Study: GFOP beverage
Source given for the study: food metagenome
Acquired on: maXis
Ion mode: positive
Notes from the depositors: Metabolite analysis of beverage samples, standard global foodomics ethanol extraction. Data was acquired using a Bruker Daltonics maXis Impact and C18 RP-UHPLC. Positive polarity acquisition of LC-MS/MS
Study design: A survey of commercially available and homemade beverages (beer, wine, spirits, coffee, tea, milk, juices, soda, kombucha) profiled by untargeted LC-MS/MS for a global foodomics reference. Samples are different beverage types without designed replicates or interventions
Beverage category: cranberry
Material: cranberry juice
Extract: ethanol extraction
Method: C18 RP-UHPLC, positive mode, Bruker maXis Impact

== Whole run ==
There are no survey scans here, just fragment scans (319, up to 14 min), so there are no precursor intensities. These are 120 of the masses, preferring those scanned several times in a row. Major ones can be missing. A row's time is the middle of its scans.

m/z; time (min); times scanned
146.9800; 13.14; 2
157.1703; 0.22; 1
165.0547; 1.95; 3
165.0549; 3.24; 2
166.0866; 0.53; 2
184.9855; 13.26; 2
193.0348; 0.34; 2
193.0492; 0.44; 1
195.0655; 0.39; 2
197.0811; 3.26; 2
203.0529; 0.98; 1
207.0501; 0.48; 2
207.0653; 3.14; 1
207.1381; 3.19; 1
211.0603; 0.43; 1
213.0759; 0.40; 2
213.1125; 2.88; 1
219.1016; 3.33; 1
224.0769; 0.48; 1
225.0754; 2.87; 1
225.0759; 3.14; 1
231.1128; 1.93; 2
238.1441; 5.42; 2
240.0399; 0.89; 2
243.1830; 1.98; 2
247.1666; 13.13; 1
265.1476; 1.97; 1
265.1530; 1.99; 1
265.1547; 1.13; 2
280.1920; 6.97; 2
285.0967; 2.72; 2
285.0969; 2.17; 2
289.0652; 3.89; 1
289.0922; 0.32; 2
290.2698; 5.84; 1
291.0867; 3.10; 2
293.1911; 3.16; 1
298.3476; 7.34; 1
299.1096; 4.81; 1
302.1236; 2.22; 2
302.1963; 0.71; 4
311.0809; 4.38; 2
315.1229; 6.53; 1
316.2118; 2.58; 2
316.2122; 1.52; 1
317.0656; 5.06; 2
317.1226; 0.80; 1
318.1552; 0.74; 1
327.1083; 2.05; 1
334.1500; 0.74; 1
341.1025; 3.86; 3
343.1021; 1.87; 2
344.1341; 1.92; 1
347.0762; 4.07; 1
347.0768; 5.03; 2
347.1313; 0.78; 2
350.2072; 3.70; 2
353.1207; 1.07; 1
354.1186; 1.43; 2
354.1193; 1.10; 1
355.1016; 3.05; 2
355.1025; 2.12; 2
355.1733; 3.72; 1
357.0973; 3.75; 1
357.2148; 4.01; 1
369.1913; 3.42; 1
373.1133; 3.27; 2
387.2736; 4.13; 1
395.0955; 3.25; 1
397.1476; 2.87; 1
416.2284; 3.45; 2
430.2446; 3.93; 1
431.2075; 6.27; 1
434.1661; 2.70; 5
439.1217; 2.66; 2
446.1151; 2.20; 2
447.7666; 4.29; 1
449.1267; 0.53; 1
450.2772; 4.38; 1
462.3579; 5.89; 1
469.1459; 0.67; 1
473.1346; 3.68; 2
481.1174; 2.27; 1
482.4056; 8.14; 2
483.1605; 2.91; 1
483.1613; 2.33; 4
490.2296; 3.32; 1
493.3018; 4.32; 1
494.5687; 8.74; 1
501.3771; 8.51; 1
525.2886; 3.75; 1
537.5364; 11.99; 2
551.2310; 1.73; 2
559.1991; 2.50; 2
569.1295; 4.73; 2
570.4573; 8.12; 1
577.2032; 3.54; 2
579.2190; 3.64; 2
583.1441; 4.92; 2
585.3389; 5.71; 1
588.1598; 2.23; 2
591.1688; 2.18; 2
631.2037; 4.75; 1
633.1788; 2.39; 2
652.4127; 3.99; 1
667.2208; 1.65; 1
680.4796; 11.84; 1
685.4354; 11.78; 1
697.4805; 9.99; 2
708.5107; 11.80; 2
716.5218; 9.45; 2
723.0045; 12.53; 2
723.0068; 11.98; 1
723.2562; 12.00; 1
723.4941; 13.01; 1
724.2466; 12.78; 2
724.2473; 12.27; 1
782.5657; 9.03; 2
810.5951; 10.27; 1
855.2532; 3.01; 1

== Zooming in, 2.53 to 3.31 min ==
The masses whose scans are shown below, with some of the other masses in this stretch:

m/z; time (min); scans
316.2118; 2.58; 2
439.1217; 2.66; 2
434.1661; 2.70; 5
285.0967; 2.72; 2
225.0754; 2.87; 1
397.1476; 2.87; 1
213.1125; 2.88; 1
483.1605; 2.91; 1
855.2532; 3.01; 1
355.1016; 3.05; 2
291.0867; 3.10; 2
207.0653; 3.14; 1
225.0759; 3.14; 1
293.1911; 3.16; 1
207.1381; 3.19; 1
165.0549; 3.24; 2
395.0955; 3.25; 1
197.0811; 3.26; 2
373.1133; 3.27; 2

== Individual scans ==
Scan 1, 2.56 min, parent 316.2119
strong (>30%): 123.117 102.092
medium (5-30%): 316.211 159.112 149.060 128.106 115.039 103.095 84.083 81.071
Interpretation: Assigned ions: 149.060 C9H9O2+, 123.117 C9H15+, 115.039 C5H7O3+, 102.092 C5H12NO+, 81.071 C6H9+. Ion C16H30NO5+, likely [M+H]+ of C16H29NO5; structure open. (p = 0.89).
Ranked candidates for C16H29NO5 [M+H]+: COC(=O)CCC(=O)OCCN1C(C)(C)CC(O)CC1(C)C, p=11%; CC1(C)CC(OC(=O)CCCC(=O)O)CC(C)(C)N1CCO (in silico), p=3%; COC(=O)CCC(=O)OC1CC(C)(C)N(CCO)C(C)(C)C1 (in silico), p=3%; other, p=83%

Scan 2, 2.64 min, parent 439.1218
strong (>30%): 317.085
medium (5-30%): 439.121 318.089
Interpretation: [M+Na]+ of C18H24O11; a weak lead is O=C(OC1OC(COC2OCC(O)C(O)C2O)C(O)C(O)C1O)c1ccccc1 or something close to it. This ion alone may not settle the call. (p = 0.50)

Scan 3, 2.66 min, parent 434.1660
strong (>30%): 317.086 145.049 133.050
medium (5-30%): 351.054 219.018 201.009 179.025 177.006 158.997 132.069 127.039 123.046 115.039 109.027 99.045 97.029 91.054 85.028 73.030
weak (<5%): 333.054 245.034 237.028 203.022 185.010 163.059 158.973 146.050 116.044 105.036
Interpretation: Comes out with scan 2, and together they fit one molecule, C18H24O11, as [M+Na]+ there and [M+NH4]+ here. So this ion is probably C18H28NO11+.

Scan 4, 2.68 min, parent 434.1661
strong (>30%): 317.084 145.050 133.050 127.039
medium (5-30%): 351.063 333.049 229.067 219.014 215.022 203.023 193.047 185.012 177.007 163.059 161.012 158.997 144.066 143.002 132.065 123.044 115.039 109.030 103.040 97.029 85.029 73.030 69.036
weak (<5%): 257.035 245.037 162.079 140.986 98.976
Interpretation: Appears at about the same time as scan 2, and together they fit one molecule, C18H24O11, as [M+Na]+ there and [M+NH4]+ here. The ion is then C18H28NO11+.

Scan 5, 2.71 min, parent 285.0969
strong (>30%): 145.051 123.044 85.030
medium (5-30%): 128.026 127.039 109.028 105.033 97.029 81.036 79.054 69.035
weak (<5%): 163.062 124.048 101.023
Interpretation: Mass differences fit C6H10O5 to 123.044, C6H12O6 to 105.033. Low-mass fragments fit 145.051 C7H5N4+, 127.039 C6H7O3+, 123.044 C7H7O2+, 109.028 C6H5O2+, 79.054 C6H7+. No formula scored well. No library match.

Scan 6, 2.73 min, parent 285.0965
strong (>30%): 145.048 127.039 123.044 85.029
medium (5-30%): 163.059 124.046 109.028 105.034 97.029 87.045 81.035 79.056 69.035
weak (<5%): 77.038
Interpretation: Mass differences fit C6H10O5 to 123.044, C6H12O6 to 105.034. Fragments: 123.044 C7H7O2+, 85.029 C4H5O2+. Likely Benzoyl-beta-D-glucoside, O=C(OC1OC(CO)C(O)C(O)C1O)c1ccccc1 or a close isomer (C13H16O7, [M+H]+). (p = 0.84).
Ranked candidates for C13H16O7 [M+H]+: Benzoyl-beta-D-glucoside, O=C(OC1OC(CO)C(O)C(O)C1O)c1ccccc1, p=37%; other, p=63%

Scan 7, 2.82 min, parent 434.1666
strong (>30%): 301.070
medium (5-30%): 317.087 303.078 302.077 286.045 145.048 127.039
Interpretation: Comes out with scan 2, and the two masses fit one molecule, C18H24O11, as [M+Na]+ there and [M+NH4]+ here. The ion is then C18H28NO11+.
Ranked candidates for C18H24O11 [M+NH4]+: O=C(OC1OC(COC2OCC(O)C(O)C2O)C(O)C(O)C1O)c1ccccc1, p=32%; O=C(OC1OC(COC2OC(CO)C(O)C2O)C(O)C(O)C1O)c1ccccc1, p=14%; Paeonicluside, O=Cc1ccccc1OC1OC(COC2OCC(O)C(O)C2O)C(O)C(O)C1O, p=5%; other, p=49%

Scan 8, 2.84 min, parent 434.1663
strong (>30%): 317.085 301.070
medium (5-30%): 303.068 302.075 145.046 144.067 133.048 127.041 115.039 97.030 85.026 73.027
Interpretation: Elutes with scan 2, and the two masses fit one molecule, C18H24O11, as [M+Na]+ there and [M+NH4]+ here. That would make the ion C18H28NO11+.

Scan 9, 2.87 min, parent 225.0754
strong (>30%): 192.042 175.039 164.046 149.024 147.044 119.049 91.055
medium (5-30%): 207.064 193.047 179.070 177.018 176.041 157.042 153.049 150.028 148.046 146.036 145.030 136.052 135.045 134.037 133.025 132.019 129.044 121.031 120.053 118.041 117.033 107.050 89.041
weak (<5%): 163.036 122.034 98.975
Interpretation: Formula C11H12O5, ion [M+H]+. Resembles Sinapic acid (c1(C=CC(=O)O)cc(OC)c(O)c(OC)c1) but not peak for peak; possibly an isomer.

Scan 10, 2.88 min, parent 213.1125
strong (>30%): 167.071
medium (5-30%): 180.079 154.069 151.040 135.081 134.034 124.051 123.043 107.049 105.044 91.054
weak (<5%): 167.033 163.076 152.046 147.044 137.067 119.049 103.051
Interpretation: Mass differences fit C2H6O to 167.071. Tentative composition C11H17O4+. This spectrum alone may not be enough to confirm it. (p = 0.66)

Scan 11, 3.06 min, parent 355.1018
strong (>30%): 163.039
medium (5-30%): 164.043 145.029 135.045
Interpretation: Fragments: 163.039 C9H7O3+, 145.029 C9H5O2+, 135.045 C8H7O2+. Likely Chlorogenic Acid, O=C(C=Cc1ccc(O)c(O)c1)OC1CC(O)(C(=O)O)CC(O)C1O (C16H18O9, [M+H]+). (p = 0.87).
Ranked candidates for C16H18O9 [M+H]+: Chlorogenic Acid, O=C(C=Cc1ccc(O)c(O)c1)OC1CC(O)(C(=O)O)CC(O)C1O, p=87%; Cryptochlorogenic acid, O=C(C=Cc1ccc(O)c(O)c1)OC1C(O)CC(O)(C(=O)O)CC1O, p=4%; other, p=9%

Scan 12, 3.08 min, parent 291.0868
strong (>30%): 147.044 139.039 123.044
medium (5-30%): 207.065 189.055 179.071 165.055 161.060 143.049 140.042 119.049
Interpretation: [M+H]+, C15H14O6, Oc1cc(O)c2c(c1)OC(c1ccc(O)c(O)c1)C(O)C2, epicatechin [level 2] Ambiguous: 3`,4,4`,5,7-Pentahydroxyflavan (Oc1cc(O)c2c(c1)OC(c1ccc(O)c(O)c1)CC2O) fits too.

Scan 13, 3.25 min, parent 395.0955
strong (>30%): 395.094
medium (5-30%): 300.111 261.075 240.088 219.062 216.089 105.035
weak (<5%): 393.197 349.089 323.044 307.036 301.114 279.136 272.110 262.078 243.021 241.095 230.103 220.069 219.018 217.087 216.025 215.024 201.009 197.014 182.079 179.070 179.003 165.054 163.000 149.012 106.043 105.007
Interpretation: Mass differences fit C6H8O6 to 219.062. Composition C16H20NaO10+; not identified further. This ion alone may not settle the call.

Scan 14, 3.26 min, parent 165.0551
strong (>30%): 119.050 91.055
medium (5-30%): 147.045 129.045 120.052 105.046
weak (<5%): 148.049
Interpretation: Composition C9H9O3+; not identified further. (p = 1.00) Class: Cinnamic acids and derivatives.

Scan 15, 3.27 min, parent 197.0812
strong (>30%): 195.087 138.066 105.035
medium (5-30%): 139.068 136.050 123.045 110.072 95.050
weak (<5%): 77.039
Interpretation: Tentative composition C10H13O4+. This spectrum alone may not be enough to confirm it. Some main peaks are unassigned, so the spectrum may be mixed.

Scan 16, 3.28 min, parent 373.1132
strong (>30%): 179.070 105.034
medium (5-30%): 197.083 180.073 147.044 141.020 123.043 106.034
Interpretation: Diagnostic: 105.034 benzoyl. Level 2: 6-(3-benzoyloxy-2-hydroxypropoxy)-3,4,5-trihydroxyoxane-2-carboxylic acid | C16H20O10 | [M+H]+ | O=C(OCC(O)COC1OC(C(=O)O)C(O)C(O)C1O)c1ccccc1 Stereochemistry is not determined.

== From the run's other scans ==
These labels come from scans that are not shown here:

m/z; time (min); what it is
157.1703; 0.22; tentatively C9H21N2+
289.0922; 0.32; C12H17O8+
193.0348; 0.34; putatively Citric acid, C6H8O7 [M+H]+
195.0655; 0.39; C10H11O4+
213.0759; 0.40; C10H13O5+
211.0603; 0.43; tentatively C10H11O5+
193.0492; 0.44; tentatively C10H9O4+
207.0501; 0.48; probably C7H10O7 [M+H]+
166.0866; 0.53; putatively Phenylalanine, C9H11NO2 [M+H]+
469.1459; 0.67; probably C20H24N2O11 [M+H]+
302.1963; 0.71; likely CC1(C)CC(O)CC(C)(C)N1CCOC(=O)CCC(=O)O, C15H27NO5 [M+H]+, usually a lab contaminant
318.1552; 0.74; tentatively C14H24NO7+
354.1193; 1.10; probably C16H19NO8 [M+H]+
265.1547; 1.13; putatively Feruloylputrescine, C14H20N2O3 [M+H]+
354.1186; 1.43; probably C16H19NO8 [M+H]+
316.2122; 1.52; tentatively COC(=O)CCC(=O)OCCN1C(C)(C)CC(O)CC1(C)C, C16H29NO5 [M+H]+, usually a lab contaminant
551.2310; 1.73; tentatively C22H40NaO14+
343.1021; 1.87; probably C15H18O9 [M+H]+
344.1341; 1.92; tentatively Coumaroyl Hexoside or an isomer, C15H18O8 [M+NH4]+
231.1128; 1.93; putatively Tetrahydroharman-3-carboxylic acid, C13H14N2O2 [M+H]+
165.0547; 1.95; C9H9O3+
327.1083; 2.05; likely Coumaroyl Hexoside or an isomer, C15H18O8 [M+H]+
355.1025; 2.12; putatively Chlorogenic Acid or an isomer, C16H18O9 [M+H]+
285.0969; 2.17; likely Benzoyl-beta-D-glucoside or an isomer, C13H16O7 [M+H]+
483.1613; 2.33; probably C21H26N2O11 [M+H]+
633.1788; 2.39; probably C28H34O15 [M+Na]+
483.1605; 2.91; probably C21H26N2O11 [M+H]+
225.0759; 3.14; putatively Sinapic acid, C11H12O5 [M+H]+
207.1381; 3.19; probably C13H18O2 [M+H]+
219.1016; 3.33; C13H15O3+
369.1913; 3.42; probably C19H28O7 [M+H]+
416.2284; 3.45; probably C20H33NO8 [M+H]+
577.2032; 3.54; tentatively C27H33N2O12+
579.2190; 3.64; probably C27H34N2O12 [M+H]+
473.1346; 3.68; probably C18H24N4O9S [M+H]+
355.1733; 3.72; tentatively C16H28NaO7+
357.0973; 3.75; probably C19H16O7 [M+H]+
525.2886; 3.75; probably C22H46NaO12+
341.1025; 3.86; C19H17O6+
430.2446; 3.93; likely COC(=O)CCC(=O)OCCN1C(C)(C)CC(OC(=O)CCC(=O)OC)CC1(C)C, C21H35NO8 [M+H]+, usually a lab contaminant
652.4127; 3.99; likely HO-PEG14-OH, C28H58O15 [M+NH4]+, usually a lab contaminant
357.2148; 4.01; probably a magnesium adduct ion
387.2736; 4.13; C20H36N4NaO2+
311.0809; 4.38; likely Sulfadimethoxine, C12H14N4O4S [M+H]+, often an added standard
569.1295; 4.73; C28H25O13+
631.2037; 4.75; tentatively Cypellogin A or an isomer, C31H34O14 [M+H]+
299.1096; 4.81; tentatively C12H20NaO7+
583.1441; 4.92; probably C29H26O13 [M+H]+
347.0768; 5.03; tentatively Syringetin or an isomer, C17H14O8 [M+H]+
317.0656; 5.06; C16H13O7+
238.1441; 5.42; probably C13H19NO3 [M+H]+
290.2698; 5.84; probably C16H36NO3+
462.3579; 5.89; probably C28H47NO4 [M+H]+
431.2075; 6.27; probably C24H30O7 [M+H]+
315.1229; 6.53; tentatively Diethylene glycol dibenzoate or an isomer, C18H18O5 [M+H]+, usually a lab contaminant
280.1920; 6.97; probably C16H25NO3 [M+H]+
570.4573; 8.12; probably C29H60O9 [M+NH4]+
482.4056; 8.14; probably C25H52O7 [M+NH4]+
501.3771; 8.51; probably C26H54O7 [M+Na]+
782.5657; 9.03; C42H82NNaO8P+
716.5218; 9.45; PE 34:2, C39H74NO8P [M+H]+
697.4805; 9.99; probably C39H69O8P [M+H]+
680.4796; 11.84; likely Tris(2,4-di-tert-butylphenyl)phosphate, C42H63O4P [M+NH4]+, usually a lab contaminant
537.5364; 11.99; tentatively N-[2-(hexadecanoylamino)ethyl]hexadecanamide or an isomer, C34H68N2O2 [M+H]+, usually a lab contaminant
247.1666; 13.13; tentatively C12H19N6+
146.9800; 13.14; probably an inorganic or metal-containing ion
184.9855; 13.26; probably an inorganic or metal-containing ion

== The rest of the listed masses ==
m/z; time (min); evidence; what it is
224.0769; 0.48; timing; probably [M+NH4]+ of the molecule that gives 207.0501 (C7H10O7)
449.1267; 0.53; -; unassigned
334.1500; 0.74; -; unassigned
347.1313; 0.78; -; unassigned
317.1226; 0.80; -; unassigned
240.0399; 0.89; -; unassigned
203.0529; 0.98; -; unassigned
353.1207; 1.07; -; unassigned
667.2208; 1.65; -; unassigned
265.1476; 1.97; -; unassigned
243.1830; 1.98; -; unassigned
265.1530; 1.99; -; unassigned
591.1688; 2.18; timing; probably [2M+Na]+ of the molecule that gives 285.0969 (likely Benzoyl-beta-D-glucoside or an isomer)
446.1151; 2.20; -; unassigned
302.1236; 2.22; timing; probably [M+NH4]+ of the molecule that gives 285.0969 (likely Benzoyl-beta-D-glucoside or an isomer)
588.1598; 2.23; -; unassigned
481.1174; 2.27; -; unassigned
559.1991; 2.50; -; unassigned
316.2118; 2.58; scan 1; probably C16H29NO5 [M+H]+
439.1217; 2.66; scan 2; tentatively O=C(OC1OC(COC2OCC(O)C(O)C2O)C(O)C(O)C1O)c1ccccc1 or an isomer, C18H24O11 [M+Na]+
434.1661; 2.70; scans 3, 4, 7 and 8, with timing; probably [M+NH4]+ of the molecule that gives 439.1217 (C18H24O11)
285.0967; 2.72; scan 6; likely Benzoyl-beta-D-glucoside or an isomer, C13H16O7 [M+H]+
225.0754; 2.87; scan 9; tentatively Sinapic acid or an isomer, C11H12O5 [M+H]+
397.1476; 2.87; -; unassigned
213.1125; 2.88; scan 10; tentatively C11H17O4+
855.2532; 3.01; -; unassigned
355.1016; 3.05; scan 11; likely Chlorogenic Acid, C16H18O9 [M+H]+
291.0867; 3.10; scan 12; putatively epicatechin or an isomer, C15H14O6 [M+H]+
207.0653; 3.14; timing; probably [M+H-H2O]+ of the molecule that gives 225.0759 (putatively Sinapic acid)
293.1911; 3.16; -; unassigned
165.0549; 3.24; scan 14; C9H9O3+
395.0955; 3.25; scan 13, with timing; probably [M+Na]+ of the molecule that gives 373.1133 (C16H20O10)
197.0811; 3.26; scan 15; tentatively C10H13O4+ (the spectrum may be mixed)
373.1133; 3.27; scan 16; putatively 6-(3-benzoyloxy-2-hydroxypropoxy)-3,4,5-trihydroxyoxane-2-carboxylic acid or an isomer, C16H20O10 [M+H]+
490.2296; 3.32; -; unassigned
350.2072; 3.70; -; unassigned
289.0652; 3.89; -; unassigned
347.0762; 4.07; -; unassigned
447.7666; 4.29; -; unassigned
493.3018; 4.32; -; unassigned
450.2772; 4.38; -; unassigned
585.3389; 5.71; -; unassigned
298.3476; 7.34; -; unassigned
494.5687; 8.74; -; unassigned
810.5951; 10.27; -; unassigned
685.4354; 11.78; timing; probably [M+Na]+ of the molecule that gives 680.4796 (likely Tris(2,4-di-tert-butylphenyl)phosphate), usually a lab contaminant
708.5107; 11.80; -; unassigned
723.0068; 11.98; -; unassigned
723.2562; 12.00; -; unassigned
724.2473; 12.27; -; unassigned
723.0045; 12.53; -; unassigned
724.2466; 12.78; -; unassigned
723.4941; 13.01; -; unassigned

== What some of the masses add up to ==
- At 0.48 min, 2 masses probably come from one molecule, C7H10O7: 207.0501 [M+H]+ and 224.0769 [M+NH4]+.
- At 2.17 min, 3 masses probably come from one molecule, likely Benzoyl-beta-D-glucoside or an isomer (C13H16O7): 285.0969 [M+H]+, 302.1236 [M+NH4]+ and 591.1688 [2M+Na]+.
- At 2.66 min, 2 masses probably come from one molecule, tentatively O=C(OC1OC(COC2OCC(O)C(O)C2O)C(O)C(O)C1O)c1ccccc1 or an isomer (C18H24O11): 439.1217 [M+Na]+ and 434.1661 [M+NH4]+.
- At 3.14 min, 2 masses probably come from one molecule, putatively Sinapic acid (C11H12O5): 225.0759 [M+H]+ and 207.0653 [M+H-H2O]+.
- At 3.27 min, 2 masses probably come from one molecule, putatively 6-(3-benzoyloxy-2-hydroxypropoxy)-3,4,5-trihydroxyoxane-2-carboxylic acid or an isomer (C16H20O10): 373.1133 [M+H]+ and 395.0955 [M+Na]+.
- At 11.84 min, 2 masses probably come from one molecule, likely Tris(2,4-di-tert-butylphenyl)phosphate (C42H63O4P), usually a lab contaminant: 680.4796 [M+NH4]+ and 685.4354 [M+Na]+.